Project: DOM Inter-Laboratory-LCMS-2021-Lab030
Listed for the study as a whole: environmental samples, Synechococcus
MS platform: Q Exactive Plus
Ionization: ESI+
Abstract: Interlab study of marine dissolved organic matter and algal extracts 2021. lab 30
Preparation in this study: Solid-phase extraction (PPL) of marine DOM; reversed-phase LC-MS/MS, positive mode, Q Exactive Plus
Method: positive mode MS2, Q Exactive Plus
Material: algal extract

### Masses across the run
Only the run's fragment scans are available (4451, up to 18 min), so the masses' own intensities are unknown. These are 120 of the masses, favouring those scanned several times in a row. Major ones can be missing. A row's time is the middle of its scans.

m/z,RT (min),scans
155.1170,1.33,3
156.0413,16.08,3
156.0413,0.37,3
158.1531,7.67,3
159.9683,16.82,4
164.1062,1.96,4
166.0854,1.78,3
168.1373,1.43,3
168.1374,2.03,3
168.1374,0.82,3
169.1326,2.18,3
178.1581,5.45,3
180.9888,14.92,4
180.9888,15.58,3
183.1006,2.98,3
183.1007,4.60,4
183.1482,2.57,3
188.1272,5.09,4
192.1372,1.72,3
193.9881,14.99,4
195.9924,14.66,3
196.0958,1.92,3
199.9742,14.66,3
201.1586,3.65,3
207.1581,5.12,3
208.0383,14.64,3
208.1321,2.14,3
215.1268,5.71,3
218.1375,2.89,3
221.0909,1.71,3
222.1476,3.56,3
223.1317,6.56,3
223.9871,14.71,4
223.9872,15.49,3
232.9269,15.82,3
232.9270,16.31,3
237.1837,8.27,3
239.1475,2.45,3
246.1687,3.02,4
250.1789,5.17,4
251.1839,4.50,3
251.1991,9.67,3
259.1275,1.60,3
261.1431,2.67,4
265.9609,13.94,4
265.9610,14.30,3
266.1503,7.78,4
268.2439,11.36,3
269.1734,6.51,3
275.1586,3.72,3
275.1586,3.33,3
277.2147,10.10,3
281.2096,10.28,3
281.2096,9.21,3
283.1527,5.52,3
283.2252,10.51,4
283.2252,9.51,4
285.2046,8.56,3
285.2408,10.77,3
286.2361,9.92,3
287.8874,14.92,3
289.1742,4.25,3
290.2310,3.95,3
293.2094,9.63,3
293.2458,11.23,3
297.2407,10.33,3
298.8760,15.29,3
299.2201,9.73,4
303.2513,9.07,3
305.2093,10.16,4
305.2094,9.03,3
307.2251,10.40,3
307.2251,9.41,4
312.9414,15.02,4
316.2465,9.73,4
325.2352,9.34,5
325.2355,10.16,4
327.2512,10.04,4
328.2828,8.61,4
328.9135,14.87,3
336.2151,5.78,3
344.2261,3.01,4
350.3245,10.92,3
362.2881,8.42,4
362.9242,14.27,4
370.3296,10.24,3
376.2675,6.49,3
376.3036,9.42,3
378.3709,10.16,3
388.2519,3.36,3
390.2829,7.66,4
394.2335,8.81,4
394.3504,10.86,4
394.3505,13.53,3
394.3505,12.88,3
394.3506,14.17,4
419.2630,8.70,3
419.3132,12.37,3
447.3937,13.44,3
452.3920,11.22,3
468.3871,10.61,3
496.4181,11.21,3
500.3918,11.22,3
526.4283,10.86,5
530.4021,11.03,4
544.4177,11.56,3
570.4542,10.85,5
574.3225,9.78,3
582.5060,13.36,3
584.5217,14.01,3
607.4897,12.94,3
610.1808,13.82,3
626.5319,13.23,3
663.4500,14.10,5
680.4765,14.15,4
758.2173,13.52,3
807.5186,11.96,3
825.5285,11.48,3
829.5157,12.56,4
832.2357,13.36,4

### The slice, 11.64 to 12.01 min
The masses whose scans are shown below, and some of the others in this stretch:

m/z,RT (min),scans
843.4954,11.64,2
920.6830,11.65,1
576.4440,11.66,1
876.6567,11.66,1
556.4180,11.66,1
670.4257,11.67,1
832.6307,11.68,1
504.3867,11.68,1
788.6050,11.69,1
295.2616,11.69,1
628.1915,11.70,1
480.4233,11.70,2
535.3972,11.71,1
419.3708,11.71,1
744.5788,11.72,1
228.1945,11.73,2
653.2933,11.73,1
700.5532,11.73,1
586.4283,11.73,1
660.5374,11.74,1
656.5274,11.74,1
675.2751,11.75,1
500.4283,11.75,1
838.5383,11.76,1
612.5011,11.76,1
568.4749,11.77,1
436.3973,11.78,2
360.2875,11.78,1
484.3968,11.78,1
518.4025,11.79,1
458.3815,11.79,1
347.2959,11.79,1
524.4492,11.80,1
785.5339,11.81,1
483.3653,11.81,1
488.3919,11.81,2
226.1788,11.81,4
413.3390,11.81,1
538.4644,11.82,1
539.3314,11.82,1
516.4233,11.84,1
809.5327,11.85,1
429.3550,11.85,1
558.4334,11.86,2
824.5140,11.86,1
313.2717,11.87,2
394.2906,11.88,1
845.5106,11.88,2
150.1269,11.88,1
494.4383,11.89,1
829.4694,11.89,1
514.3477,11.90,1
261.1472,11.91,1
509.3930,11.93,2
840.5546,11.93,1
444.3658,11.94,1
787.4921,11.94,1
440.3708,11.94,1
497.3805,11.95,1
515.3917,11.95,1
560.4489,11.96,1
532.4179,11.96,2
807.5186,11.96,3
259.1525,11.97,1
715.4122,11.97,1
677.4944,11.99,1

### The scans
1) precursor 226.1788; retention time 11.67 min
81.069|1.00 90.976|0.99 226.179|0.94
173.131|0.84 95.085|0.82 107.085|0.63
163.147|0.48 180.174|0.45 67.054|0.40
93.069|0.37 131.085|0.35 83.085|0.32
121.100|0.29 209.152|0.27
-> Ion formula C13H24NO2+; adduct and structure open. Estimated probability 1.00.

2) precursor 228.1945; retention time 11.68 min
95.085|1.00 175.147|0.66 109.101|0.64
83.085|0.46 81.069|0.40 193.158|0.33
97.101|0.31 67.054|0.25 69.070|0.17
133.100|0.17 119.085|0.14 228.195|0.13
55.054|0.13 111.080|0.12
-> Ion formula C13H26NO2+; adduct and structure open. Estimated probability 1.00. Class: Fatty Acyls.

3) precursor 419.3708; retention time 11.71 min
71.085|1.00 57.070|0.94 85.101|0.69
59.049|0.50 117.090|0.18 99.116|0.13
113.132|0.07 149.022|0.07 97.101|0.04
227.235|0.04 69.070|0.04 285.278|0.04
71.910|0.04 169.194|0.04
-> Tentatively CCCCCCCCCCCCOCC(C)OCC(C)OCC(C)OCC(C)O or a related isomer (C24H50O5, [M+H]+). Estimated probability 0.54. Class: Organooxygen compounds.

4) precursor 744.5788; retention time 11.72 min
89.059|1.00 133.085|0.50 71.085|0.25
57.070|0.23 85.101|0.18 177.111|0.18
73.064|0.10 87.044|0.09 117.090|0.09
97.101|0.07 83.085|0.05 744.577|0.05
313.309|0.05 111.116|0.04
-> Ion C38H82NO12+, likely [M+NH4]+ of C38H78O12; structure open. Estimated probability 0.99. Class: Organooxygen compounds.
Possible structures for C38H78O12 [M+NH4]+ (probability):
  CCCCCCCCCCCCCCCCOCCOCCOCCOCCOCCOCCOCCOCCOCCOCCOCCO 44%
  none of these 56%

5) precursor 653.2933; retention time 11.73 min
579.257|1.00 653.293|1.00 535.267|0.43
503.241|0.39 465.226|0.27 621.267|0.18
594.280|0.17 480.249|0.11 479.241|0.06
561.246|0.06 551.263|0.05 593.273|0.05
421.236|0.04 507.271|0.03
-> Ion C37H41N4O7+, likely [M+H]+ of C37H40N4O7; structure open. Estimated probability 0.96. Class: Tetrapyrroles and derivatives.
Possible structures for C37H40N4O7 [M+H]+ (probability):
  C=Cc1c(C)c2cc3nc(c4c5nc(cc6[nH]c(cc1[nH]2)c(C)c6CC)C(C)=C5C(=O)OC4(OC)C(=O)OC)C(CCC(=O)OC)C3C 30%
  C=Cc1c2[nH]c(c1C)C=C1N=C(C(=C(O)C(=O)OC)C3=NC(=CC4=NC(=C2)C(C)=C4CC)C(C)=C3C(=O)OC)C(CCC(=O)OC)C1C 24%
  CCC1=C(C=O)c2cc3[nH]c(cc4nc(c5c6[nH]c(cc1n2)c(C)c6C(=O)C5(OC)C(=O)OC)C(CCC(=O)OC)C4C)c(C)c3CC (in silico) 3%
  none of these 43%

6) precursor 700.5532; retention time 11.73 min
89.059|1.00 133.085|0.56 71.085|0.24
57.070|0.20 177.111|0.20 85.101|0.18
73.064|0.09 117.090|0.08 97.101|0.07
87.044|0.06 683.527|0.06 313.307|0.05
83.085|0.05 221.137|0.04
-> Ion C36H78NO11+, likely [M+NH4]+ of C36H74O11; structure open. Estimated probability 0.97. Class: Organooxygen compounds.
Possible structures for C36H74O11 [M+NH4]+ (probability):
  CCCCCCCCCCCCCCCCOCCOCCOCCOCCOCCOCCOCCOCCOCCOCCO 51%
  none of these 49%

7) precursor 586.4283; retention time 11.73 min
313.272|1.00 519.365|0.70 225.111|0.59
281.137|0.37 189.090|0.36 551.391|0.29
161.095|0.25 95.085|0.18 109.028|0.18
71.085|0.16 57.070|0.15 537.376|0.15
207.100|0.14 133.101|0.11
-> Ion C32H60NO8+, likely [M+NH4]+ of C32H56O8; structure open. Estimated probability 1.00. Class: Glycerolipids.

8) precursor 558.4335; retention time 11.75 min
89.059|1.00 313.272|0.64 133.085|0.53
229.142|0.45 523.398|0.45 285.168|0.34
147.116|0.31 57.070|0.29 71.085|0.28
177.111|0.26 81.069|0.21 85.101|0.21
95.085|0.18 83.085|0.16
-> Best ion formula, uncertain: C31H60NO7+. Estimated probability 0.56.

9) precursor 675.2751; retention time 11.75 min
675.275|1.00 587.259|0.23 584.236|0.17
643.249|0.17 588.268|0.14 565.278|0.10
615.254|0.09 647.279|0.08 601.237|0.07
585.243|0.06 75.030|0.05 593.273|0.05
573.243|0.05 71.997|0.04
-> Appears at about the same time as scan 5, and the two masses fit one molecule, C37H40N4O7, as [M+H]+ there and [M+Na]+ here. So this ion is probably C37H40N4NaO7+.
Possible structures for C37H40N4O7 [M+Na]+ (probability):
  C=Cc1c(C)c2cc3nc(c4c5nc(cc6[nH]c(cc1[nH]2)c(C)c6CC)C(C)=C5C(=O)OC4(OC)C(=O)OC)C(CCC(=O)OC)C3C 16%
  C=Cc1c(C)c2cc3nc(c(C(=O)C(=O)OC)c4nc(cc5[nH]c(cc1[nH]2)c(C)c5CC)C(C)=C4C(=O)OC)C(CCC(=O)OC)C3C (in silico) 4%
  none of these 80%

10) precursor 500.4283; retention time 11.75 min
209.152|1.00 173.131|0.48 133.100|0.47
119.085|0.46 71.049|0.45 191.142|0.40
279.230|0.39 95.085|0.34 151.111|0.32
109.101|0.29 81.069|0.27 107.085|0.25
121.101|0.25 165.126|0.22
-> Precursor ion composition C29H58NO5+; no structure assigned.

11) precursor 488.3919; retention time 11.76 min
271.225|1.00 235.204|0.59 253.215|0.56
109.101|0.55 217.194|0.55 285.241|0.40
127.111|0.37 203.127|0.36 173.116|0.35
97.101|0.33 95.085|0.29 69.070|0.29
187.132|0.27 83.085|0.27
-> Ion formula C27H54NO6+; adduct and structure open. Estimated probability 0.98.

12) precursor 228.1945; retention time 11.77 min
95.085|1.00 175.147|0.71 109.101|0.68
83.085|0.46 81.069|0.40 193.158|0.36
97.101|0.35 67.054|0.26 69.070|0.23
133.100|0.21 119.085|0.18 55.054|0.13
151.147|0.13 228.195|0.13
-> Ion formula C13H26NO2+; adduct and structure open. Estimated probability 1.00. Class: Fatty Acyls.

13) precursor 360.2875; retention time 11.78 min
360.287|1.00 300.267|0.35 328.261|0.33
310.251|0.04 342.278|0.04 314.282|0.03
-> Ion formula C23H38NO2+; adduct and structure open. Estimated probability 0.99.

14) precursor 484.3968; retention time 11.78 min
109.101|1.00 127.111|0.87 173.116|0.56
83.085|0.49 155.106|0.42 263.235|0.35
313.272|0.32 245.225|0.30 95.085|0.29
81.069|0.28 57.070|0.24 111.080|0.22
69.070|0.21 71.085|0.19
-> Ion C28H54NO5+, likely [M+NH4]+ of C28H50O5; structure open. Estimated probability 0.97. Class: Fatty Acyls.

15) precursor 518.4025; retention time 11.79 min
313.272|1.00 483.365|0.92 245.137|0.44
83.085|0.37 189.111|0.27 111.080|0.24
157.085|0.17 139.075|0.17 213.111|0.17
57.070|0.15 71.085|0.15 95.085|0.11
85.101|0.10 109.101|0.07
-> Best ion formula, uncertain: C28H56NO7+.

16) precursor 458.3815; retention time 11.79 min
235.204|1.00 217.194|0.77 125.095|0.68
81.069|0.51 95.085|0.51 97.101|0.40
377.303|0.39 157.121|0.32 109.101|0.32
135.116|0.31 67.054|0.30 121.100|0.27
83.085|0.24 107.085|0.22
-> Ion C26H52NO5+, likely [M+NH4]+ of C26H48O5; structure open. Estimated probability 0.96.

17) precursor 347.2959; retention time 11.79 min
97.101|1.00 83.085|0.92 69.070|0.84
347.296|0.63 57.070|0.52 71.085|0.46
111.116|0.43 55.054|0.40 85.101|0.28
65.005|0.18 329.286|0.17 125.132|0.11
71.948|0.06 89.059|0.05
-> Best ion formula, uncertain: C20H43O2S+. Estimated probability 0.65.
Possible structures for C20H42O2S [M+H]+ (probability):
  CS(=O)CCCCCCCCCCCCCCCCCCCO (in silico) 11%
  none of these 89%

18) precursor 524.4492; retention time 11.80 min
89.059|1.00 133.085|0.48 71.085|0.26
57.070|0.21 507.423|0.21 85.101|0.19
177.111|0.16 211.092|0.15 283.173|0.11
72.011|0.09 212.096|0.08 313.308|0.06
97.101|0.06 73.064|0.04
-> Tentatively CCCCCCCCCCCCCCCCOCCOCCOCCOCCOCCOCCO or a related isomer (C28H58O7, [M+NH4]+). Estimated probability 0.54. Class: Organooxygen compounds.

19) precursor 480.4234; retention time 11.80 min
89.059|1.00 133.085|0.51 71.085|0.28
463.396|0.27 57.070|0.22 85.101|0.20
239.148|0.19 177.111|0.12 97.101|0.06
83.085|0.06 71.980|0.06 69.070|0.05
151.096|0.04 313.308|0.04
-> Ion C26H58NO6+, likely [M+NH4]+ of C26H54O6; structure open. Estimated probability 0.98. Class: Organooxygen compounds.
Possible structures for C26H54O6 [M+NH4]+ (probability):
  2-[2-[2-[2-(2-hexadecoxyethoxy)ethoxy]ethoxy]ethoxy]ethanol, CCCCCCCCCCCCCCCCOCCOCCOCCOCCOCCO 48%
  none of these 52%

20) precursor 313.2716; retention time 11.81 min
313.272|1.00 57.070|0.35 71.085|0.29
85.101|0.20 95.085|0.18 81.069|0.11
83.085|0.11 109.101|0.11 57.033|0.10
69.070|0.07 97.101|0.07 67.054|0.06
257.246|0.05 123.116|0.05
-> Ion formula C19H37O3+; adduct and structure open. Estimated probability 1.00. Class: Glycerolipids.

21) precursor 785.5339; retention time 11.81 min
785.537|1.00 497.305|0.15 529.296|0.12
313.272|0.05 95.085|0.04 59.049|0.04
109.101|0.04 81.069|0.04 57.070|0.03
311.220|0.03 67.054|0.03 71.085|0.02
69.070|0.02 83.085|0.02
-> By mass alone: 109.101 C8H13+, 95.085 C7H11+, 81.069 C6H9+, 59.049 C3H7O+, 57.070 C4H9+.

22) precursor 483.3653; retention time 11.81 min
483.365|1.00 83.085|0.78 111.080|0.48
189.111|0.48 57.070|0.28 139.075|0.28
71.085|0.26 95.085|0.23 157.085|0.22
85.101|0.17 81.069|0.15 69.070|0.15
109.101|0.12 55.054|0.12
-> Best ion formula, uncertain: C28H51O6+. Estimated probability 0.82.

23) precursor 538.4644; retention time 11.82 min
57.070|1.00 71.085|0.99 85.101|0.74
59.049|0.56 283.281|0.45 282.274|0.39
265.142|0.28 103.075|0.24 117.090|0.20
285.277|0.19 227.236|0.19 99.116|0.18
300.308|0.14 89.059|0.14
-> Ion C29H64NO7+, likely [M+NH4]+ of C29H60O7; structure open. Estimated probability 0.88.
Possible structures for C29H60O7 [M+NH4]+ (probability):
  CCCCCCCCCCCCCCCOCC(C)OCC(C)OCCOCCOCCOCCO 32%
  CCCCCCCCCCCCCCOCC(C)OCC(C)OCC(C)OCCOCCOCCO 7%
  CCCCCCCCCCCCCOCC(C)OCC(C)OCC(C)OCC(C)OCCOCCO 5%
  none of these 56%

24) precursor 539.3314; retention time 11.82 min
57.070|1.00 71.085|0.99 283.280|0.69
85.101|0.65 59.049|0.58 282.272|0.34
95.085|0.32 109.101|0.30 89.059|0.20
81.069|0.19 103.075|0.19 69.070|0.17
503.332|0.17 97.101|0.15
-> Best ion formula, uncertain: C28H52KO7+.

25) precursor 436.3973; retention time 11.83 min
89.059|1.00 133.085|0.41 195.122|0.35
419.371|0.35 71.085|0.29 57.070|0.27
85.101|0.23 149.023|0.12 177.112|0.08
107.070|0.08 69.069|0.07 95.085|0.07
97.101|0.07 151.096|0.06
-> Appears at about the same time as scan 3, and the two masses fit one molecule, C24H50O5, as [M+H]+ there and [M+NH4]+ here. The ion is then C24H54NO5+.
Possible structures for C24H50O5 [M+NH4]+ (probability):
  2-[2-[2-(2-hexadecoxyethoxy)ethoxy]ethoxy]ethanol, CCCCCCCCCCCCCCCCOCCOCCOCCOCCO 43%
  none of these 57%

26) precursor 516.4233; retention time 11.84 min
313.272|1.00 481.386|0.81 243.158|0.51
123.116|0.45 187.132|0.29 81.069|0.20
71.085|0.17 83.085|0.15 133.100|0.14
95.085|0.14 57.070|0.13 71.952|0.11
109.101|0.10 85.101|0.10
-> Best ion formula, uncertain: C29H58NO6+.

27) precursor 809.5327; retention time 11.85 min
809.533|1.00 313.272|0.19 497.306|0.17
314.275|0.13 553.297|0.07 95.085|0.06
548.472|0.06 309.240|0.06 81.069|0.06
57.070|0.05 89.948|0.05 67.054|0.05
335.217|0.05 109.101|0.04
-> Best ion formula, uncertain: C40H82KO13+. Another ion of the same compound would help confirm this. Estimated probability 0.51.

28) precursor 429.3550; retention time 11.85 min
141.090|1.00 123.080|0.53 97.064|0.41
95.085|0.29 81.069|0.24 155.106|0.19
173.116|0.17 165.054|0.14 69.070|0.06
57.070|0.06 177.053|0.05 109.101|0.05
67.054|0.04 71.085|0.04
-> Ion C25H49O5+, likely [M+H]+ of C25H48O5; structure open. Estimated probability 0.94.

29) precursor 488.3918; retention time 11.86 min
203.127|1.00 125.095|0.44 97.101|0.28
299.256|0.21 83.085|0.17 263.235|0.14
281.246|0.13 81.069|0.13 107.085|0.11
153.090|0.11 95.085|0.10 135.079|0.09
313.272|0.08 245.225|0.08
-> Ion C27H54NO6+, likely [M+NH4]+ of C27H50O6; structure open. Estimated probability 0.97. Class: Fatty Acyls.

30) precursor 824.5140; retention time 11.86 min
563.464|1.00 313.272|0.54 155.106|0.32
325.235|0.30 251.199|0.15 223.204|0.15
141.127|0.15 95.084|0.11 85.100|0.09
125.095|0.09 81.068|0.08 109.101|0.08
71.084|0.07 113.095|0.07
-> By mass alone: 155.106 C9H15O2+, 141.127 C9H17O+, 125.095 C8H13O+, 113.095 C7H13O+, 109.101 C8H13+.

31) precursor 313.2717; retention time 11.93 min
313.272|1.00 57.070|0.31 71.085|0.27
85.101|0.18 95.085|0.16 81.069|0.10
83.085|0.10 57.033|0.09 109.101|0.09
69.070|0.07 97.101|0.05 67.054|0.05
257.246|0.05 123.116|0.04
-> Ion formula C19H37O3+; adduct and structure open. Estimated probability 1.00. Class: Glycerolipids.

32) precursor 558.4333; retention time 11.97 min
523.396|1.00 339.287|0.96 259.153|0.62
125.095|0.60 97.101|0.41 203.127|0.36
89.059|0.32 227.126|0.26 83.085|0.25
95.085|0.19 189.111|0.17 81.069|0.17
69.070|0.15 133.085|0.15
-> Ion formula C31H60NO7+; adduct and structure open. Estimated probability 1.00. Class: Glycerolipids.

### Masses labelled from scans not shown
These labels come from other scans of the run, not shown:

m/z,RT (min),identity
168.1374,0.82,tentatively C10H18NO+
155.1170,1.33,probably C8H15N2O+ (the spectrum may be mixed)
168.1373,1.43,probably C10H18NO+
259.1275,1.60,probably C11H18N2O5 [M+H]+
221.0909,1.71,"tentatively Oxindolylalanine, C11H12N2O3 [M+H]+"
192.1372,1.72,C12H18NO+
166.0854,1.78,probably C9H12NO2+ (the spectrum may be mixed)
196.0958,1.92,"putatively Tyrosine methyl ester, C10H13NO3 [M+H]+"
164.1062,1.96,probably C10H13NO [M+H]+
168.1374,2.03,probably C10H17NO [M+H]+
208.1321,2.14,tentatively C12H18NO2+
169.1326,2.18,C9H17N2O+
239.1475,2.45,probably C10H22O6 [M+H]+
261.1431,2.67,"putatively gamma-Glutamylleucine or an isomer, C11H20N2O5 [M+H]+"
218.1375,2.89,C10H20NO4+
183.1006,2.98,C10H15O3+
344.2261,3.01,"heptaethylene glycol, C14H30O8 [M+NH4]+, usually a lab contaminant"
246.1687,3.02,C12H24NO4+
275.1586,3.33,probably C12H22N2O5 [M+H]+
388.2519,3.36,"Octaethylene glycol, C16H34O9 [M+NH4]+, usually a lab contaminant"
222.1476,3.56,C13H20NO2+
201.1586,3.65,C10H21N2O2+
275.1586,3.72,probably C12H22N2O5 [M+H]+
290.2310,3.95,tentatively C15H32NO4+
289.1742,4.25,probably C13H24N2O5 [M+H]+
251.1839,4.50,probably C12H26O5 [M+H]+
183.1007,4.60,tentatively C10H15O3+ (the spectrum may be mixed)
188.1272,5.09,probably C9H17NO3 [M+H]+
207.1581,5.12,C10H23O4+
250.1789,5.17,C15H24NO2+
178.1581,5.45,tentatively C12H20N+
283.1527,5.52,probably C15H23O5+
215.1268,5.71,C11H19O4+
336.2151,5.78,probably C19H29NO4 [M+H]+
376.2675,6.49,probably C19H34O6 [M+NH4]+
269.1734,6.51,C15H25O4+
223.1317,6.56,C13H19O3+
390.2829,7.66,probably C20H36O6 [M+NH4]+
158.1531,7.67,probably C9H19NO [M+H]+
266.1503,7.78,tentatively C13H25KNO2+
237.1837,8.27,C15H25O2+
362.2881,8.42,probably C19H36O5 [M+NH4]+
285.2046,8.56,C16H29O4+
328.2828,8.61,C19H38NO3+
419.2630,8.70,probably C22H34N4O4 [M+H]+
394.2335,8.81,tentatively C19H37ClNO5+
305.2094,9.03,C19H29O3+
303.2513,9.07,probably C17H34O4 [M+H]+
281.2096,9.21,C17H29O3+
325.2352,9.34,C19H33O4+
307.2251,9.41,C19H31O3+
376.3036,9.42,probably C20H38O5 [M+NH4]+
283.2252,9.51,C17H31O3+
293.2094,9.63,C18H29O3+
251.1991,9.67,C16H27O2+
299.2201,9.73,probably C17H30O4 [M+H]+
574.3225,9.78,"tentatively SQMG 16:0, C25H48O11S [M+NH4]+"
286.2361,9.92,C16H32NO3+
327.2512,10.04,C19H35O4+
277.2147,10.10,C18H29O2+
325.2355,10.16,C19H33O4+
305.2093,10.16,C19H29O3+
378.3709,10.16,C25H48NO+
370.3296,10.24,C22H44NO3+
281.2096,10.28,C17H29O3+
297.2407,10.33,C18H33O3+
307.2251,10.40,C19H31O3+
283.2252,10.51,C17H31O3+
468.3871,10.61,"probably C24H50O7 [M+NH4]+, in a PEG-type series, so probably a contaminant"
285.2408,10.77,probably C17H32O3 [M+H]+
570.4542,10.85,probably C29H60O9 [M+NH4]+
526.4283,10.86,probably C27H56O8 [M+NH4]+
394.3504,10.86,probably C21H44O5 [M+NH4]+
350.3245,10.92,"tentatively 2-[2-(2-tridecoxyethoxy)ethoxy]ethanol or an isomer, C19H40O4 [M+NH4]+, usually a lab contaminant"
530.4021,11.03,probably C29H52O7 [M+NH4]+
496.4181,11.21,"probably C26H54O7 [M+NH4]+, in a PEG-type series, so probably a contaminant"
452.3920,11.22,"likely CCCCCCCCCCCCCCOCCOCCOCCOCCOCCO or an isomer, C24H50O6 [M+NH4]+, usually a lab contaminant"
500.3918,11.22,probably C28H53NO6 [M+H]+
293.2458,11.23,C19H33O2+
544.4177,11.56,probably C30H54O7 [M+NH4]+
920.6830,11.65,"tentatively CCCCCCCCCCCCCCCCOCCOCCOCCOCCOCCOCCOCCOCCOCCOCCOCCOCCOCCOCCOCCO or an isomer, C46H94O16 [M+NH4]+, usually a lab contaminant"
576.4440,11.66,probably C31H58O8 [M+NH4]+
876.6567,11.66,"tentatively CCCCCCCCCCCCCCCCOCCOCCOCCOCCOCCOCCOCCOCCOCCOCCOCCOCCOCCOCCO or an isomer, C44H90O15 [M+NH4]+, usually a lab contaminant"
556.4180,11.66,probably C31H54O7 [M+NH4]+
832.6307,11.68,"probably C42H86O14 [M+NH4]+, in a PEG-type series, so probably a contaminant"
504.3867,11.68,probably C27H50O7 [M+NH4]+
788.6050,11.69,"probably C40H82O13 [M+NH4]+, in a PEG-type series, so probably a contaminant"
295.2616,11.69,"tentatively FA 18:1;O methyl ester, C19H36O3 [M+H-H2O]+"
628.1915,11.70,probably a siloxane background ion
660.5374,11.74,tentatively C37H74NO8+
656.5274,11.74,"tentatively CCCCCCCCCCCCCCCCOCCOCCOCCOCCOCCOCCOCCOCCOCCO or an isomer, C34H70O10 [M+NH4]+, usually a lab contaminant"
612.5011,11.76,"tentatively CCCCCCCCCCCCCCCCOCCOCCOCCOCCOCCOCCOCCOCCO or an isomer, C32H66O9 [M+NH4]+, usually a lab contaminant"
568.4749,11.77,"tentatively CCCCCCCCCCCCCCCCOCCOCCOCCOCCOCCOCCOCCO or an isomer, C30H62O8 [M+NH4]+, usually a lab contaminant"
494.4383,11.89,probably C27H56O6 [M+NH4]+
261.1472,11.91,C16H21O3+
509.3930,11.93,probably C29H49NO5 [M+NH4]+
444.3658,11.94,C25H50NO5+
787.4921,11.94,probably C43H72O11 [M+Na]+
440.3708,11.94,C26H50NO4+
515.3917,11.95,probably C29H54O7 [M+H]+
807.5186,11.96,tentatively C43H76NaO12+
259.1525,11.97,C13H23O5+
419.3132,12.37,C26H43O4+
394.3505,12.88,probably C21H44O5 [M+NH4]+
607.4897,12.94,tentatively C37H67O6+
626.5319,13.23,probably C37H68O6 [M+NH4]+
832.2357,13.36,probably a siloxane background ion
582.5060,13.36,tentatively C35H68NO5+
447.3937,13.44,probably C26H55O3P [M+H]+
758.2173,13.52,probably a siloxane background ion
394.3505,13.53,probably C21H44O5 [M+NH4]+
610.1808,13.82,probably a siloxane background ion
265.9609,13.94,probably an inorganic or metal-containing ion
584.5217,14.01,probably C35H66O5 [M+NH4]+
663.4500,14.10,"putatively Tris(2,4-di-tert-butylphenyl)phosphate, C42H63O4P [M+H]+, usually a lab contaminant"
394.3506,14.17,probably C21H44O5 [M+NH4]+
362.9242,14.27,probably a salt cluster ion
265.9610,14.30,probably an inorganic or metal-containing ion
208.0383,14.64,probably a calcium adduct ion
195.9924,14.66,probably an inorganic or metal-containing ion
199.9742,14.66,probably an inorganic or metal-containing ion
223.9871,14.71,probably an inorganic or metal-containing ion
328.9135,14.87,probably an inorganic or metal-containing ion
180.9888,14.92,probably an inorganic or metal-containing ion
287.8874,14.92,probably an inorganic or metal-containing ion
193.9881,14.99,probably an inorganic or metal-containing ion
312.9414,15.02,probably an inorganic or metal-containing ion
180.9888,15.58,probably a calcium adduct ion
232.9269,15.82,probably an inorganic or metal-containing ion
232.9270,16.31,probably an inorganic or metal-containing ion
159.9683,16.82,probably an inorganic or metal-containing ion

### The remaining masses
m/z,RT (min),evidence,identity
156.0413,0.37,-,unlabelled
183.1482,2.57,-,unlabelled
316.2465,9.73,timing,probably [M+NH4]+ of the molecule that gives 299.2201 (C17H30O4)
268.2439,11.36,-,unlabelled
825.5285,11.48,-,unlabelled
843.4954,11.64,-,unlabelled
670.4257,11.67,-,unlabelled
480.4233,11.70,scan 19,"probably C26H54O6 [M+NH4]+, in a PEG-type series, so probably a contaminant"
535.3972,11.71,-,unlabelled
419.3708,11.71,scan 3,"tentatively CCCCCCCCCCCCOCC(C)OCC(C)OCC(C)OCC(C)O or an isomer, C24H50O5 [M+H]+, usually a lab contaminant"
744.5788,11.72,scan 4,"probably C38H78O12 [M+NH4]+, in a PEG-type series, so probably a contaminant"
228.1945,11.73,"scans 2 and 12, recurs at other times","C13H26NO2+ (perhaps background, or a peak's tail)"
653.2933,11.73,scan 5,probably C37H40N4O7 [M+H]+
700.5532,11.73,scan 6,"probably C36H74O11 [M+NH4]+, in a PEG-type series, so probably a contaminant"
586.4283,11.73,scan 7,probably C32H56O8 [M+NH4]+
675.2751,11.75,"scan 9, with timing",probably [M+Na]+ of the molecule that gives 653.2933 (C37H40N4O7)
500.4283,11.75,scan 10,C29H58NO5+
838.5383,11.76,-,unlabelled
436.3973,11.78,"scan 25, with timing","probably [M+NH4]+ of the molecule that gives 419.3708 (tentatively CCCCCCCCCCCCOCC(C)OCC(C)OCC(C)OCC(C)O or an isomer), usually a lab contaminant"
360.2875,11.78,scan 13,C23H38NO2+
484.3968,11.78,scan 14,probably C28H50O5 [M+NH4]+
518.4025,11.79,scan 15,tentatively C28H56NO7+
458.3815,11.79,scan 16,probably C26H48O5 [M+NH4]+
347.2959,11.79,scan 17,tentatively C20H43O2S+
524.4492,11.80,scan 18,"tentatively CCCCCCCCCCCCCCCCOCCOCCOCCOCCOCCOCCO or an isomer, C28H58O7 [M+NH4]+, usually a lab contaminant"
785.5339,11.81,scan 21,unlabelled
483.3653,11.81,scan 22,tentatively C28H51O6+
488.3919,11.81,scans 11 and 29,probably C27H50O6 [M+NH4]+
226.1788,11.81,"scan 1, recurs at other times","C13H24NO2+ (perhaps background, or a peak's tail)"
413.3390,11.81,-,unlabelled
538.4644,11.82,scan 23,probably C29H60O7 [M+NH4]+
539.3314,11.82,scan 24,tentatively C28H52KO7+
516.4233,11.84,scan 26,tentatively C29H58NO6+
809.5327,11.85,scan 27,tentatively C40H82KO13+
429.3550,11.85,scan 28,probably C25H48O5 [M+H]+
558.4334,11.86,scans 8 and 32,tentatively C31H60NO7+
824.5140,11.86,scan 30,unlabelled
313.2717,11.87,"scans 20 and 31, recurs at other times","C19H37O3+ (perhaps background, or a peak's tail)"
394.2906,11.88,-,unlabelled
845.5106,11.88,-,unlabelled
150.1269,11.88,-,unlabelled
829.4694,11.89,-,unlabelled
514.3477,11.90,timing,probably [M+Na]+ of the molecule that gives 509.3930 (C29H49NO5)
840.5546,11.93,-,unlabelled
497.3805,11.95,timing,probably [M+H-H2O]+ of the molecule that gives 515.3917 (C29H54O7)
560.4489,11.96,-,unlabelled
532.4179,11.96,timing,probably [M+NH4]+ of the molecule that gives 515.3917 (C29H54O7)
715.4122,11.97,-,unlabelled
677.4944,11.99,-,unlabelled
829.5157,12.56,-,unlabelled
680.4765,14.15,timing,"probably [M+NH4]+ of the molecule that gives 663.4500 (putatively Tris(2,4-di-tert-butylphenyl)phosphate), usually a lab contaminant"
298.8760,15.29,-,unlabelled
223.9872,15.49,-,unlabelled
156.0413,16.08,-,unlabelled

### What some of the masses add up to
- At 9.73 min, 2 masses probably come from one molecule, C17H30O4: 299.2201 [M+H]+ and 316.2465 [M+NH4]+.
- At 11.71 min, 2 masses probably come from one molecule, tentatively CCCCCCCCCCCCOCC(C)OCC(C)OCC(C)OCC(C)O or an isomer (C24H50O5), usually a lab contaminant: 419.3708 [M+H]+ and 436.3973 [M+NH4]+.
- At 11.73 min, 2 masses probably come from one molecule, C37H40N4O7: 653.2933 [M+H]+ and 675.2751 [M+Na]+.
- At 11.93 min, 2 masses probably come from one molecule, C29H49NO5: 509.3930 [M+NH4]+ and 514.3477 [M+Na]+.
- At 11.95 min, 3 masses probably come from one molecule, C29H54O7: 515.3917 [M+H]+, 532.4179 [M+NH4]+ and 497.3805 [M+H-H2O]+.
- At 14.10 min, 2 masses probably come from one molecule, putatively Tris(2,4-di-tert-butylphenyl)phosphate (C42H63O4P), usually a lab contaminant: 663.4500 [M+H]+ and 680.4765 [M+NH4]+.